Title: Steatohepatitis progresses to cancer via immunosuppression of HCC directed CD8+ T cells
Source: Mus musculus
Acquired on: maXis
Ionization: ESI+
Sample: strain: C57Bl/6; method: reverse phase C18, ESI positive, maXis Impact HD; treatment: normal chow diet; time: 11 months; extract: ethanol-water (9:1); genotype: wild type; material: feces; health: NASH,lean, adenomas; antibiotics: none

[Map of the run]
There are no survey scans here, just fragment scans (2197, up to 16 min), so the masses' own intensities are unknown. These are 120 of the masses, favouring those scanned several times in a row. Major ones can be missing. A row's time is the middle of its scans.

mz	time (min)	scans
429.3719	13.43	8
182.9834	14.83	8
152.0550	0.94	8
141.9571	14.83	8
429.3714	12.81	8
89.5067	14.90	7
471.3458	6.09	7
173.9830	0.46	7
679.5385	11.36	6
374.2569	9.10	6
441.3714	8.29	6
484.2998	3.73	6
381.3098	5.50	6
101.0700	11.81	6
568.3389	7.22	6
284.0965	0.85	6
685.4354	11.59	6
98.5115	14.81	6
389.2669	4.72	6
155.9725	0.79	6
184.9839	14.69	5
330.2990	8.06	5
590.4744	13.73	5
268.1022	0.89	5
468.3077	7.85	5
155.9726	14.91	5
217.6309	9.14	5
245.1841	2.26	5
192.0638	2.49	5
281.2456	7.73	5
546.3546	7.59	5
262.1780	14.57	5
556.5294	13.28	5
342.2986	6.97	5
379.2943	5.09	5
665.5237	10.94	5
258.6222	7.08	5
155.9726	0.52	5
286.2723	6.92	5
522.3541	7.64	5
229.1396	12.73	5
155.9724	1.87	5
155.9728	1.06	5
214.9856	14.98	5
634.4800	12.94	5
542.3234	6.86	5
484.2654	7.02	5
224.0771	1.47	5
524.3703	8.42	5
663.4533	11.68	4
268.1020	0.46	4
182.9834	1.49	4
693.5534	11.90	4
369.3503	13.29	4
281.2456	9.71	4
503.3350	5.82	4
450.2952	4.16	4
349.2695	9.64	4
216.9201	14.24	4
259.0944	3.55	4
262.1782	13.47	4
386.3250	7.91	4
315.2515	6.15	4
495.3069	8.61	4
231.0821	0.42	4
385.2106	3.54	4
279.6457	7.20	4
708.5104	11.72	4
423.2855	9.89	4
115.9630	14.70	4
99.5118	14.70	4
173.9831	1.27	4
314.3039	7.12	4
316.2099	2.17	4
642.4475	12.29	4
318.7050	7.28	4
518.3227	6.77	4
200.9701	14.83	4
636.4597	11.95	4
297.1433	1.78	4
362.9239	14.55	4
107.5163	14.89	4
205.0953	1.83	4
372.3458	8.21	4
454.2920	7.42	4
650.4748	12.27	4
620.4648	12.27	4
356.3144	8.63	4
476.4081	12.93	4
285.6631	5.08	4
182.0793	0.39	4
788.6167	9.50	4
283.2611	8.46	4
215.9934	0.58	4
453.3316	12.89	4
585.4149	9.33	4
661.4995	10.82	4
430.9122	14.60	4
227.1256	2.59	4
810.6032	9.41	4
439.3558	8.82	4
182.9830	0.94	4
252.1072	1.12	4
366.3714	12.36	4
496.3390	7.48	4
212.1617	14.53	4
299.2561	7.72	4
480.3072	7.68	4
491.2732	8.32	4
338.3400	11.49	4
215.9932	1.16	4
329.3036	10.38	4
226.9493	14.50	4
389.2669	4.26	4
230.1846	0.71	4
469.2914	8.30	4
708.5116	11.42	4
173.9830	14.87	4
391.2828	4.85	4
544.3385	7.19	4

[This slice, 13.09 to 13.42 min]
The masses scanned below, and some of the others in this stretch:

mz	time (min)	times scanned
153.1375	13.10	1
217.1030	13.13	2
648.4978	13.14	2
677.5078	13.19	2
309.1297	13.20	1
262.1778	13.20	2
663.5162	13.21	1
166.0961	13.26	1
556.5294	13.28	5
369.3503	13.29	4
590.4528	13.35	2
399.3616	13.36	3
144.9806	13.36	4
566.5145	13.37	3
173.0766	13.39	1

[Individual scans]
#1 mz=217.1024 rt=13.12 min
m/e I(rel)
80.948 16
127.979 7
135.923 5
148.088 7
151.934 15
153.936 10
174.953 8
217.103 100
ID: Likely inorganic or metal-containing ion. A better scan would help confirm this.

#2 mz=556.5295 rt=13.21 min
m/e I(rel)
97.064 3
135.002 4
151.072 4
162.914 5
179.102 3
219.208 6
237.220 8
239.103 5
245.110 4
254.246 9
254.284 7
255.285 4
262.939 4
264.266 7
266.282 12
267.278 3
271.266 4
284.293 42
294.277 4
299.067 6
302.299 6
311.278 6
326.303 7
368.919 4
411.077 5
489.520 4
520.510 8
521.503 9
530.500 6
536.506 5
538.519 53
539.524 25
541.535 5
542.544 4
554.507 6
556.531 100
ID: Tentatively the lipid Cer 34:0;O3 (C34H69NO4, [M+H]+).
Peaks: 97.064 C6H9O+; 237.220 C16H29O+; 254.246 C16H32NO+; 254.284 C17H36N+; 264.266 C18H34N+; 266.282 C18H36N+; 271.266 C17H35O2+; 284.293 C18H38NO+; 294.277 C19H36NO+; 326.303 C20H40NO2+; 520.510 C34H66NO2+ loss of 2 H2O; 538.519 C34H68NO3+ loss of H2O; 556.531 precursor

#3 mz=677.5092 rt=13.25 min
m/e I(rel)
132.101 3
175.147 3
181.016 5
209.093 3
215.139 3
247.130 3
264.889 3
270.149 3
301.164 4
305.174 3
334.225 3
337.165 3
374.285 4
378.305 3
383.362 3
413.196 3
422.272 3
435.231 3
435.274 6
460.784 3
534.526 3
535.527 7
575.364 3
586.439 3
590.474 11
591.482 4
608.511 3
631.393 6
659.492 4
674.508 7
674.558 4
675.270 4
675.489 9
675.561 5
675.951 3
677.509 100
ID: Likely formula C37H70N2O7 ([M+Na]+, ion C37H70N2NaO7+). This ion alone may not settle the call.
Peaks: 132.101 C6H14NO2+; 435.231 C22H36NaO7+; 435.274 C23H40NaO6+; 586.439 C34H61NNaO5+ loss of C3H9NO2; 659.492 C37H68N2NaO6+ loss of H2O; 677.509 precursor

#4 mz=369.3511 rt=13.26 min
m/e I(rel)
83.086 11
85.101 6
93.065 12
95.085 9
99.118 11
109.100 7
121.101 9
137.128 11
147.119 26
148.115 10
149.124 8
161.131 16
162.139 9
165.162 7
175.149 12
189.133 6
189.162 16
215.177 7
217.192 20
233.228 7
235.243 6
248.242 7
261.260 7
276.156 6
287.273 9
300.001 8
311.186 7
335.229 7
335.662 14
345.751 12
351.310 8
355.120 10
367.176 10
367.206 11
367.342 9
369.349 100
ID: Composition C27H45+; not identified further. A better scan would help confirm this.

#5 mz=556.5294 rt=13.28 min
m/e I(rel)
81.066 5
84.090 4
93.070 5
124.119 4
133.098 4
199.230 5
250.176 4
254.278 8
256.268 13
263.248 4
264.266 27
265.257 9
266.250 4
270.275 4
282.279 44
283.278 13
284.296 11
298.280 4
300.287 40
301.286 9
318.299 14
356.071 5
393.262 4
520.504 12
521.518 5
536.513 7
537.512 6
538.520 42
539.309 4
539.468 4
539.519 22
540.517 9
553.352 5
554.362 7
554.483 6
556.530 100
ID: Likely the lipid Cer 34:0;O3 (C34H69NO4, [M+H]+).
Peaks: 93.070 C7H9+; 264.266 C18H34N+; 266.250 C17H32NO+; 282.279 C18H36NO+; 284.296 C18H38NO+; 300.287 C18H38NO2+; 301.286 C22H37+; 318.299 C18H40NO3+; 520.504 C34H66NO2+ loss of 2 H2O; 538.520 C34H68NO3+ loss of H2O; 556.530 precursor

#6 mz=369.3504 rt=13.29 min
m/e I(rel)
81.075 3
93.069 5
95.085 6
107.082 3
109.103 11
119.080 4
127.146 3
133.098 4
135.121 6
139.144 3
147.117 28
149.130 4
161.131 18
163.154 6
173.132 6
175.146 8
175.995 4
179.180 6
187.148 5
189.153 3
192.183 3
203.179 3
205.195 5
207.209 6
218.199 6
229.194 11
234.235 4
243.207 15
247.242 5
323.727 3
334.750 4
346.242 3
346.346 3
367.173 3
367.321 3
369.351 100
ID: Composition C27H45+; not identified further.

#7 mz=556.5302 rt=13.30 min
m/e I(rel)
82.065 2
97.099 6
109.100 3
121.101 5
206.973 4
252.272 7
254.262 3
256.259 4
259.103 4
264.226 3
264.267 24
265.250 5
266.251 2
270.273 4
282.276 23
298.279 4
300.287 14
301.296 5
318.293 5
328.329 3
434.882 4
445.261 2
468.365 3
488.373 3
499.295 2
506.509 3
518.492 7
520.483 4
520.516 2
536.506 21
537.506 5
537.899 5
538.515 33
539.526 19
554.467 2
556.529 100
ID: Tentatively the lipid Cer 34:0;O3 (C34H69NO4, [M+H]+).
Peaks: 82.065 C5H8N+; 109.100 C8H13+; 121.101 C9H13+; 264.267 C18H34N+; 265.250 C18H33O+; 300.287 C18H38NO2+; 538.515 C34H68NO3+ loss of H2O; 556.529 precursor

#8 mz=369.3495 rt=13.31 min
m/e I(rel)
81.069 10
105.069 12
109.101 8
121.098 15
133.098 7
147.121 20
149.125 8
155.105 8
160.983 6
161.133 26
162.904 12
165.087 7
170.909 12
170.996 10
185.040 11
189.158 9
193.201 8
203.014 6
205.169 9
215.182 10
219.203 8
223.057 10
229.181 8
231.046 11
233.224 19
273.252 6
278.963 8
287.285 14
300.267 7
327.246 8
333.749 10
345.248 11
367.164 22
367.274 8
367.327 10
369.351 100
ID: Composition C27H45+; not identified further. A better scan would help confirm this.

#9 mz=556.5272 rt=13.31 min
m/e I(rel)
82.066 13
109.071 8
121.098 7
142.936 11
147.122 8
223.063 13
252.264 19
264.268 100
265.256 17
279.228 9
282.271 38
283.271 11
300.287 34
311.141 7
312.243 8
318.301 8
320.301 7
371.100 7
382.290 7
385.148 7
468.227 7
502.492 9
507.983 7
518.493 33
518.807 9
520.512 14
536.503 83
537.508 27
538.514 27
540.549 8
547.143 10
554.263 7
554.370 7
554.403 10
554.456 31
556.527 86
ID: Best ion formula, uncertain: C34H70NO4+. A better scan would help confirm this.

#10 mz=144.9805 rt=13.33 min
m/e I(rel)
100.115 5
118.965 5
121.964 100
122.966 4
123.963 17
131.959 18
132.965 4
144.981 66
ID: Best ion formula, uncertain: C2H7ClO3P+. A better scan would help confirm this. Some main peaks are unassigned, so the spectrum may be mixed.

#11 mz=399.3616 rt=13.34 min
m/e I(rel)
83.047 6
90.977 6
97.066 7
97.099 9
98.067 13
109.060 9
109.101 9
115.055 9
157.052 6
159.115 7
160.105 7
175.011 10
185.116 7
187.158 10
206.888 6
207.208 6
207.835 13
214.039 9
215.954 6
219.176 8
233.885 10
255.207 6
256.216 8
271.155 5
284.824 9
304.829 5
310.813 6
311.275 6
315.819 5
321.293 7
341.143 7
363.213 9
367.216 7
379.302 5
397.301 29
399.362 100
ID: Best ion formula, uncertain: C28H47O+. A better scan would help confirm this.

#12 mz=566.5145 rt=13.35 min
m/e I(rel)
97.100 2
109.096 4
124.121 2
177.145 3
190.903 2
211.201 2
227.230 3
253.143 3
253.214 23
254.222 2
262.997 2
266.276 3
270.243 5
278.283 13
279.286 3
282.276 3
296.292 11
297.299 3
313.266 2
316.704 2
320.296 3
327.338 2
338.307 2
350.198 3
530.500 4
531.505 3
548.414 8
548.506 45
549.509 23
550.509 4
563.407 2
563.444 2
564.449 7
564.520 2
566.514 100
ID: Tentatively the lipid Cer 35:2;O3 (C35H67NO4, [M+H]+).
Peaks: 97.100 C7H13+; 253.143 C14H21O4+; 253.214 C16H29O2+; 270.243 C16H32NO2+; 278.283 C19H36N+; 296.292 C19H38NO+; 320.296 C21H38NO+; 338.307 C21H40NO2+; 548.506 C35H66NO3+ loss of H2O; 566.514 precursor

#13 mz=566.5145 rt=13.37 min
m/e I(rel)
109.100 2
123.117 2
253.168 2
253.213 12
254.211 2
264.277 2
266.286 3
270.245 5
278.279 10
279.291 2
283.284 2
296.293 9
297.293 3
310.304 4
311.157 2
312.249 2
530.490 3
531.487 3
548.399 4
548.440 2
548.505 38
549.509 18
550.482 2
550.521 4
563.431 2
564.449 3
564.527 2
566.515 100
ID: Tentatively the lipid Cer 35:2;O3 (C35H67NO4, [M+H]+).
Peaks: 109.100 C8H13+; 123.117 C9H15+; 253.213 C16H29O2+; 254.211 C15H28NO2+; 266.286 C18H36N+; 270.245 C16H32NO2+; 296.293 C19H38NO+; 530.490 C35H64NO2+ loss of 2 H2O; 548.505 C35H66NO3+ loss of H2O; 550.482 C34H64NO4+ loss of CH4; 566.515 precursor

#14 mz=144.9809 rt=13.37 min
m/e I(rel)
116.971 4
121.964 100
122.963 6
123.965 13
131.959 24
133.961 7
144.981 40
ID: Likely inorganic or metal-containing ion.

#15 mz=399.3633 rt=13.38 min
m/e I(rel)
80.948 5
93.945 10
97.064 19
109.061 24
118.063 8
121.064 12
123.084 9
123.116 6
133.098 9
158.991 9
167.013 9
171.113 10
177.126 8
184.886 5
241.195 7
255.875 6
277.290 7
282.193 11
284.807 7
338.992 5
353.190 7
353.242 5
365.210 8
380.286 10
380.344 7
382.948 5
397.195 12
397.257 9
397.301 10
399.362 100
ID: Composition C28H47O+; not identified further. A better scan would help confirm this.

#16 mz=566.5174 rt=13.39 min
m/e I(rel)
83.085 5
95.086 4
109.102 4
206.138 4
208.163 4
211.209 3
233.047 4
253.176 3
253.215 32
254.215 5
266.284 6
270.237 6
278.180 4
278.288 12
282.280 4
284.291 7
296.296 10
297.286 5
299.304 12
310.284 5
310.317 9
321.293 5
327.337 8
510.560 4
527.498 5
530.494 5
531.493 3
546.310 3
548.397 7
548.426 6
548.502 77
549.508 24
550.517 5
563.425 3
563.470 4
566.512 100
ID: Tentatively the lipid Cer 35:2;O3 (C35H67NO4, [M+H]+).
Peaks: 83.085 C6H11+; 95.086 C7H11+; 109.102 C8H13+; 206.138 C9H20NO4+; 253.215 C16H29O2+; 266.284 C18H36N+; 282.280 C18H36NO+; 296.296 C19H38NO+; 527.498 C33H67O4+ loss of C2HN; 530.494 C35H64NO2+ loss of 2 H2O; 548.502 C35H66NO3+ loss of H2O; 566.512 precursor

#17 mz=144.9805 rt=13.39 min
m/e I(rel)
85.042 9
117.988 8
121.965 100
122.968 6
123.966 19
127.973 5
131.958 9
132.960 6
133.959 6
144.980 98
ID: Likely inorganic or metal-containing ion.

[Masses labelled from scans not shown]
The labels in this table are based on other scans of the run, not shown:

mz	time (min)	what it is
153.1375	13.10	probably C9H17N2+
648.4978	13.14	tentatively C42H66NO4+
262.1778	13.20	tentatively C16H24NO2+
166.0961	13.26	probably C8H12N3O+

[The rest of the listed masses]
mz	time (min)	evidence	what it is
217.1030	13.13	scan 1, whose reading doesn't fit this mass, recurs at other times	not assigned (perhaps background, or a peak's tail)
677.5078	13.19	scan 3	probably C37H70N2O7 [M+Na]+
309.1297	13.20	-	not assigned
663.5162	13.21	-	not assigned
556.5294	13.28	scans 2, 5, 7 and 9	likely Cer 34:0;O3, C34H69NO4 [M+H]+
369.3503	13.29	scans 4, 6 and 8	probably C27H45+
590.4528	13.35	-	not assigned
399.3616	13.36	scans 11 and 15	tentatively C28H47O+
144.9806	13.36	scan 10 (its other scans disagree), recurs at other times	tentatively C2H7ClO3P+ (the spectrum may be mixed) (perhaps background, or a peak's tail)
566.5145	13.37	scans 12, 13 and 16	tentatively Cer 35:2;O3, C35H67NO4 [M+H]+
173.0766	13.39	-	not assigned